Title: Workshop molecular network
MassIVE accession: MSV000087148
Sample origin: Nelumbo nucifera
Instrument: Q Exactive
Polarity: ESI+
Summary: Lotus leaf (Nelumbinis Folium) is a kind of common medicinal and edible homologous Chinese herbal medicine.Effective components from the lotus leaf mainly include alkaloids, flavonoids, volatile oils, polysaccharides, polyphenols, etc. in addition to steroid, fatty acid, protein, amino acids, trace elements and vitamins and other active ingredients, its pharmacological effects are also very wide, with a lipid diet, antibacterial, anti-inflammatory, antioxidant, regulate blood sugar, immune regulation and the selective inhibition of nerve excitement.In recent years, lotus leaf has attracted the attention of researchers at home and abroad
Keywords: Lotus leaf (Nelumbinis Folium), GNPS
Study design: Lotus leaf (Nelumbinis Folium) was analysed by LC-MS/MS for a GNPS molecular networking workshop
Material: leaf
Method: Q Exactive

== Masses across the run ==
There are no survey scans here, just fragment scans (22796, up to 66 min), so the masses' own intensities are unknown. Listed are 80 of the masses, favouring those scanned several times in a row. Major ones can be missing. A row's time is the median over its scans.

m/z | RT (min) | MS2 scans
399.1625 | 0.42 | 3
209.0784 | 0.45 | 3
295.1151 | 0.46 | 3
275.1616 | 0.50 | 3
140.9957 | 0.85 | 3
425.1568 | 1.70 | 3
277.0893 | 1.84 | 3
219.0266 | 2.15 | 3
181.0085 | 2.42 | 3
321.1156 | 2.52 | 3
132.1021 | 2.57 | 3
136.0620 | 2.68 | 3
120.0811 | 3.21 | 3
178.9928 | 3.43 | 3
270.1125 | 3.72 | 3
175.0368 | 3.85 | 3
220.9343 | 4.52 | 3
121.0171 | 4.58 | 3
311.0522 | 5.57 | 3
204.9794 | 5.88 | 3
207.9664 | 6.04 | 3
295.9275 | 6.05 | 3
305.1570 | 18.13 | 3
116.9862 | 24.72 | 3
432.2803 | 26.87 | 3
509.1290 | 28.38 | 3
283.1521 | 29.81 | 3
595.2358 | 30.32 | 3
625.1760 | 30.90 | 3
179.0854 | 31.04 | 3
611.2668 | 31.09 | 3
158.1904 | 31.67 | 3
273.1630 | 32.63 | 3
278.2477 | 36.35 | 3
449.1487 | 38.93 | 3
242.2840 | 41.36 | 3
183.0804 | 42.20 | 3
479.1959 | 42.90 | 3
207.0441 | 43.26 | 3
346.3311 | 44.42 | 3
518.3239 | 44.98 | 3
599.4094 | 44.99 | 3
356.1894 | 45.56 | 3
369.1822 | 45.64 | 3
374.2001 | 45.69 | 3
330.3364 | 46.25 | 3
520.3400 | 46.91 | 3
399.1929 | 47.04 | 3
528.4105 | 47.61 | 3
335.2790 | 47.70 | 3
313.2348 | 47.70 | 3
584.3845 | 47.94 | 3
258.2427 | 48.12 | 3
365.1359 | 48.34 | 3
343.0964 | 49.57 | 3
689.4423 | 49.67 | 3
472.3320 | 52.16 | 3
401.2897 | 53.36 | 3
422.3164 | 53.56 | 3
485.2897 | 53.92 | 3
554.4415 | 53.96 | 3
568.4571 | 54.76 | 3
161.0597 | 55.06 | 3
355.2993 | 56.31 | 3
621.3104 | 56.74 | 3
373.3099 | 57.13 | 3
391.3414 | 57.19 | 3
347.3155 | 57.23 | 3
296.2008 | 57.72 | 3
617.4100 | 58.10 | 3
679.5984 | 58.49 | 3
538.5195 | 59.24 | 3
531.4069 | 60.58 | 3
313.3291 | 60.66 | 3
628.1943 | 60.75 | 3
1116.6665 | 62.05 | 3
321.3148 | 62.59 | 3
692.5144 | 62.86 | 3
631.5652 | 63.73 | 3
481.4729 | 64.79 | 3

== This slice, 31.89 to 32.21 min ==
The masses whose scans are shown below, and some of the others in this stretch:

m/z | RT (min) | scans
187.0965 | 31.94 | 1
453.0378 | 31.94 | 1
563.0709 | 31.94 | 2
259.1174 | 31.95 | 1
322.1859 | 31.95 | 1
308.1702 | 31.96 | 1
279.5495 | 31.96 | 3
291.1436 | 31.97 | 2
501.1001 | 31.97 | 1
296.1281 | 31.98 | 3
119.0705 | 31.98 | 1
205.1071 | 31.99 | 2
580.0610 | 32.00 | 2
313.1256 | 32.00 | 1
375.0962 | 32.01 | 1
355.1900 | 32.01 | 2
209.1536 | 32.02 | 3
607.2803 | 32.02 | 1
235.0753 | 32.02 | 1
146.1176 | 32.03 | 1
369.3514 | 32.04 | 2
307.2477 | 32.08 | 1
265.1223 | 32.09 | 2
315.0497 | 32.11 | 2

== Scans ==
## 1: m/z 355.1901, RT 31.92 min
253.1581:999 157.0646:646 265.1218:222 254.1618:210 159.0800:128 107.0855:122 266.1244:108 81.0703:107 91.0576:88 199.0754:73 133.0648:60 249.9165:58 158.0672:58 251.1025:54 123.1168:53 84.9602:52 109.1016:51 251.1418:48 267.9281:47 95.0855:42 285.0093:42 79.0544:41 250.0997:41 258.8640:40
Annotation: Ion C22H27O4+, likely [M+H]+ of C22H26O4; structure open. Likely class: Steroids and steroid derivatives.
Peak formulas, by exact mass:
  m/z 265.1218 C18H17O2+ (loss of C4H10O2)
  m/z 253.1581 C18H21O+
  m/z 199.0754 C13H11O2+
  m/z 159.0800 C11H11O+
  m/z 157.0646 C11H9O+
  m/z 133.0648 C9H9O+
  m/z 123.1168 C9H15+
  m/z 109.1016 C8H13+
  m/z 107.0855 C8H11+
  m/z 95.0855 C7H11+
  m/z 81.0703 C6H9+
  m/z 79.0544 C6H7+
Ranked candidates for C22H26O4 [M+H]+:
  0.22 CC(=O)Oc1ccc2c(c1)CCC1C2=CCC2(C)C(OC(C)=O)CCC12
  0.78 none of these

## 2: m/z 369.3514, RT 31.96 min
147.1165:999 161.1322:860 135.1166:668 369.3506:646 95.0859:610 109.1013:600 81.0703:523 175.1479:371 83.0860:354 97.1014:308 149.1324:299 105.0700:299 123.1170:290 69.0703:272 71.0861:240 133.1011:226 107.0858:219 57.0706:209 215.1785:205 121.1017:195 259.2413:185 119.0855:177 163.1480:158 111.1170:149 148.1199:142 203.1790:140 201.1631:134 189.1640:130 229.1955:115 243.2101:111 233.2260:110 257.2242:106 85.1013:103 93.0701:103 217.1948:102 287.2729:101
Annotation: The ion is C27H45+. Likely class: Steroids and steroid derivatives.
Peak formulas, by exact mass:
  m/z 369.3506 C27H45+ precursor
  m/z 287.2729 C21H35+ (loss of C6H10)
  m/z 243.2101 C18H27+
  m/z 233.2260 C17H29+
  m/z 229.1955 C17H25+
  m/z 217.1948 C16H25+
  m/z 203.1790 C15H23+
  m/z 201.1631 C15H21+
  m/z 189.1640 C14H21+
  m/z 175.1479 C13H19+
  m/z 163.1480 C12H19+
  m/z 161.1322 C12H17+
  m/z 149.1324 C11H17+
  m/z 147.1165 C11H15+
  m/z 135.1166 C10H15+
  m/z 133.1011 C10H13+
  m/z 123.1170 C9H15+
  m/z 121.1017 C9H13+
  m/z 119.0855 C9H11+
  m/z 111.1170 C8H15+
  m/z 109.1013 C8H13+
  m/z 107.0858 C8H11+
  m/z 105.0700 C8H9+
  m/z 97.1014 C7H13+
  m/z 95.0859 C7H11+
  m/z 93.0701 C7H9+
  m/z 85.1013 C6H13+
  m/z 83.0860 C6H11+
  m/z 81.0703 C6H9+
  m/z 71.0861 C5H11+
  m/z 69.0703 C5H9+
  m/z 57.0706 C4H9+

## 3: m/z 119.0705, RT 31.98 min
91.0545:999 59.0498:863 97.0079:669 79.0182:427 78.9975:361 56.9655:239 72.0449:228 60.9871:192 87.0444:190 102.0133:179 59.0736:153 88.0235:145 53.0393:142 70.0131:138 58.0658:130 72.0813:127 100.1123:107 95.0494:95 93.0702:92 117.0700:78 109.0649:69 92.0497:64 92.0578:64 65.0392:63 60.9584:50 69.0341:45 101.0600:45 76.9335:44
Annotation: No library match. No formula scored well. Mass differences fit CH4O to 87.0444, C2H4O2 to 59.0498. Low-mass fragments fit 87.0444 C4H7O2+, 72.0449 C3H6NO+.

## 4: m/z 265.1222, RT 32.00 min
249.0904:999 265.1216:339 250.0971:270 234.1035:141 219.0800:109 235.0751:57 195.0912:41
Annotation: The ion is C18H17O2+. May be an in-source fragment.
Peak formulas, by exact mass:
  m/z 265.1216 C18H17O2+ precursor
  m/z 249.0904 C17H13O2+ (loss of CH4)
  m/z 235.0751 C16H11O2+ (loss of C2H6)
  m/z 234.1035 C17H14O+•
  m/z 219.0800 C16H11O+ (loss of C2H6O)

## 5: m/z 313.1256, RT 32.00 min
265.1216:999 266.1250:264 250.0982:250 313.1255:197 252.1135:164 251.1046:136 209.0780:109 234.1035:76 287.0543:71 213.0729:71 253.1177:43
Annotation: The ion is C13H22NaO7+. This ion alone may not settle the call. Much of the strong signal is not assigned to this ion.

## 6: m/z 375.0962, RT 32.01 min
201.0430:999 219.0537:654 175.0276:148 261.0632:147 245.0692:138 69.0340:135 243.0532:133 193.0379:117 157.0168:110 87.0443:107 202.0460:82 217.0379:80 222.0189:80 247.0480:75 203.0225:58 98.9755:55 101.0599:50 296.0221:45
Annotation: Reads as metal adduct ion.

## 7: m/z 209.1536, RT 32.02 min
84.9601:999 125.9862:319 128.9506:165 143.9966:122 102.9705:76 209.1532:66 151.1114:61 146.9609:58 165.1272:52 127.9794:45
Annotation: Best ion formula, uncertain: C13H21O2+. This ion alone may not settle the call. Much of the strong signal is not assigned to this ion.

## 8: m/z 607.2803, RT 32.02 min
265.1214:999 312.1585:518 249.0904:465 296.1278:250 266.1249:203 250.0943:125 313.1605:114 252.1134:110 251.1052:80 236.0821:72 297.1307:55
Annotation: The ion is C37H39N2O6+.

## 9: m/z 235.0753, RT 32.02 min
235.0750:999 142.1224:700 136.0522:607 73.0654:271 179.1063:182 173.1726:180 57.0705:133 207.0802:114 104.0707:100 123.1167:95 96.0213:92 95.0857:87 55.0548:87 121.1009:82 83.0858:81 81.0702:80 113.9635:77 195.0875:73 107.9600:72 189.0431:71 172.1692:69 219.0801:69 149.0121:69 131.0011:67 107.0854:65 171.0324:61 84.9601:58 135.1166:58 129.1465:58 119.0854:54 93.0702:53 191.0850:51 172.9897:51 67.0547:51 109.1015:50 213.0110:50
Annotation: Best ion formula, uncertain: C16H11O2+. May be an in-source fragment.

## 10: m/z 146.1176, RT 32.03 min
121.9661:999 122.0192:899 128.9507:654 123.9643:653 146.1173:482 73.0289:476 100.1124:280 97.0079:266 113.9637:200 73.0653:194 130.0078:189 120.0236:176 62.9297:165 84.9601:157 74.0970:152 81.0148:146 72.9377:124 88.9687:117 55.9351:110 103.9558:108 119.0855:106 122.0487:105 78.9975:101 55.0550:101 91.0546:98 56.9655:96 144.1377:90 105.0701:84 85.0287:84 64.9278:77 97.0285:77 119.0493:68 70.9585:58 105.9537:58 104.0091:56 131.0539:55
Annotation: Best ion formula, uncertain: C7H16NO2+. Much of the strong signal is not assigned to this ion.

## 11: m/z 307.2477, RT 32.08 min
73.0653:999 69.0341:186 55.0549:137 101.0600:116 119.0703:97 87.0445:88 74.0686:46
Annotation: Best ion formula, uncertain: C16H35O5+.
Peak formulas, by exact mass:
  m/z 119.0703 C5H11O3+
  m/z 101.0600 C5H9O2+
  m/z 87.0445 C4H7O2+
  m/z 73.0653 C4H9O+
  m/z 69.0341 C4H5O+
  m/z 55.0549 C4H7+

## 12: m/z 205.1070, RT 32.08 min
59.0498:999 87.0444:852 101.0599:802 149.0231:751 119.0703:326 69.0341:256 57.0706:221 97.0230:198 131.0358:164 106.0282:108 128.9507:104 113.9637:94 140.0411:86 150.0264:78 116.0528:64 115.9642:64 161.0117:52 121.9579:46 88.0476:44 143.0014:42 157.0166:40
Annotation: Ion C9H17O5+, likely [M+H]+ of C9H16O5; structure open.
Peak formulas, by exact mass:
  m/z 119.0703 C5H11O3+ (loss of C4H6O2)
  m/z 101.0599 C5H9O2+
  m/z 87.0444 C4H7O2+
  m/z 69.0341 C4H5O+
  m/z 59.0498 C3H7O+
  m/z 57.0706 C4H9+

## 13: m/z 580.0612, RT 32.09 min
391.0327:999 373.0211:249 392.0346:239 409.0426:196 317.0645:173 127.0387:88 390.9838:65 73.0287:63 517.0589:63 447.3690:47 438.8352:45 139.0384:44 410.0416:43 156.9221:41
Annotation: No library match. No formula scored well. Low-mass fragments fit 127.0387 C6H7O3+, 73.0287 C3H5O2+.

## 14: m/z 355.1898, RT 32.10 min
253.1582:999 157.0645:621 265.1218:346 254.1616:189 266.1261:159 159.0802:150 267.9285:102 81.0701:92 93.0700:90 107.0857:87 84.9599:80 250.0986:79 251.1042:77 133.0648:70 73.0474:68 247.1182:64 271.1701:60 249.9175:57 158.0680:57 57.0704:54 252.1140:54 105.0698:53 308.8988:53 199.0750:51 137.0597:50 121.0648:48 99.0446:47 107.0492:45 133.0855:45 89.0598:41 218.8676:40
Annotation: Ion C22H27O4+, likely [M+H]+ of C22H26O4; structure open. Likely class: Steroids and steroid derivatives.
Peak formulas, by exact mass:
  m/z 271.1701 C18H23O2+ (loss of C4H4O2)
  m/z 265.1218 C18H17O2+ (loss of C4H10O2)
  m/z 253.1582 C18H21O+
  m/z 199.0750 C13H11O2+
  m/z 159.0802 C11H11O+
  m/z 157.0645 C11H9O+
  m/z 137.0597 C8H9O2+
  m/z 133.0648 C9H9O+
  m/z 121.0648 C8H9O+
  m/z 107.0857 C8H11+
  m/z 107.0492 C7H7O+
  m/z 105.0698 C8H9+
  m/z 99.0446 C5H7O2+
  m/z 93.0700 C7H9+
  m/z 81.0701 C6H9+
  m/z 57.0704 C4H9+
Ranked candidates for C22H26O4 [M+H]+:
  0.22 CC(=O)Oc1ccc2c(c1)CCC1C2=CCC2(C)C(OC(C)=O)CCC12
  0.78 none of these

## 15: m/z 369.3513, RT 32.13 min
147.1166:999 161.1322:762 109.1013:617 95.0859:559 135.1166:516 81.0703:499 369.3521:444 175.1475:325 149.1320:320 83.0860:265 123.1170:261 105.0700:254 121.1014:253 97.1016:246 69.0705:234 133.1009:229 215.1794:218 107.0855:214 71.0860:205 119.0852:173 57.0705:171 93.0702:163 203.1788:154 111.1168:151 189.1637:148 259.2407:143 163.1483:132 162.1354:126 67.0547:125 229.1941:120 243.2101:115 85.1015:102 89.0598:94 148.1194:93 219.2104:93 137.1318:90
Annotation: The ion is C27H45+. Likely class: Steroids and steroid derivatives.
Peak formulas, by exact mass:
  m/z 369.3521 C27H45+ precursor
  m/z 243.2101 C18H27+
  m/z 219.2104 C16H27+
  m/z 215.1794 C16H23+
  m/z 203.1788 C15H23+
  m/z 189.1637 C14H21+
  m/z 175.1475 C13H19+
  m/z 163.1483 C12H19+
  m/z 161.1322 C12H17+
  m/z 149.1320 C11H17+
  m/z 147.1166 C11H15+
  m/z 137.1318 C10H17+
  m/z 135.1166 C10H15+
  m/z 133.1009 C10H13+
  m/z 123.1170 C9H15+
  m/z 121.1014 C9H13+
  m/z 119.0852 C9H11+
  m/z 111.1168 C8H15+
  m/z 109.1013 C8H13+
  m/z 107.0855 C8H11+
  m/z 105.0700 C8H9+
  m/z 97.1016 C7H13+
  m/z 95.0859 C7H11+
  m/z 93.0702 C7H9+
  m/z 85.1015 C6H13+
  m/z 83.0860 C6H11+
  m/z 81.0703 C6H9+
  m/z 71.0860 C5H11+
  m/z 69.0705 C5H9+
  m/z 67.0547 C5H7+
  m/z 57.0705 C4H9+

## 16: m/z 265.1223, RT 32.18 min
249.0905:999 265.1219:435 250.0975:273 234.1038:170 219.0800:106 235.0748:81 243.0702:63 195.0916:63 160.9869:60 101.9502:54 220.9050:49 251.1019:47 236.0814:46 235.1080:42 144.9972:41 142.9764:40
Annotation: The ion is C18H17O2+. May be an in-source fragment.
Peak formulas, by exact mass:
  m/z 265.1219 C18H17O2+ precursor
  m/z 249.0905 C17H13O2+ (loss of CH4)
  m/z 235.0748 C16H11O2+ (loss of C2H6)
  m/z 234.1038 C17H14O+•
  m/z 219.0800 C16H11O+ (loss of C2H6O)

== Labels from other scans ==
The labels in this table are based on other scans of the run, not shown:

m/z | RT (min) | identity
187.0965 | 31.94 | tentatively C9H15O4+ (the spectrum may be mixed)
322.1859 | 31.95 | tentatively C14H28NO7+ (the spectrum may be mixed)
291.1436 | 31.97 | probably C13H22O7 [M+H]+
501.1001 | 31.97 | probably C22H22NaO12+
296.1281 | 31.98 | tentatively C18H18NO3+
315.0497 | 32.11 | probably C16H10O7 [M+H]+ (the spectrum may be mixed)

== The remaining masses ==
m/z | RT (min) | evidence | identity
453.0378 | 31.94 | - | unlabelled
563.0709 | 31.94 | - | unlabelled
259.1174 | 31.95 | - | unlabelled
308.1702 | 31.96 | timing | probably [M+NH4]+ of the molecule that gives 291.1436 (C13H22O7)
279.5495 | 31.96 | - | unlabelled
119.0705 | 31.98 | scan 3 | unlabelled
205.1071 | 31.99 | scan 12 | probably C9H16O5 [M+H]+
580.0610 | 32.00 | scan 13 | unlabelled
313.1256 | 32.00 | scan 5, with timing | probably [M+Na]+ of the molecule that gives 291.1436 (C13H22O7)
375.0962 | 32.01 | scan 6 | probably a metal adduct ion
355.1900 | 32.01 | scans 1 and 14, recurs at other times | probably C22H26O4 [M+H]+ (perhaps background, or a peak's tail)
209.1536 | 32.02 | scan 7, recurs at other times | tentatively C13H21O2+ (the spectrum may be mixed) (perhaps background, or a peak's tail)
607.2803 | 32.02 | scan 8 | probably C37H39N2O6+
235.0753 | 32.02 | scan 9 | tentatively C16H11O2+
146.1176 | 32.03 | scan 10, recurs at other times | tentatively C7H16NO2+ (the spectrum may be mixed) (perhaps background, or a peak's tail)
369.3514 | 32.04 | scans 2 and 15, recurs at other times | C27H45+ (perhaps background, or a peak's tail)
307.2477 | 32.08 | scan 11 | tentatively C16H35O5+
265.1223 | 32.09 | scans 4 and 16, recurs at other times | C18H17O2+ (perhaps background, or a peak's tail)

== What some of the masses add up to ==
- At 31.97 min, 3 masses probably come from one molecule, C13H22O7: 291.1436 [M+H]+, 313.1256 [M+Na]+ and 308.1702 [M+NH4]+.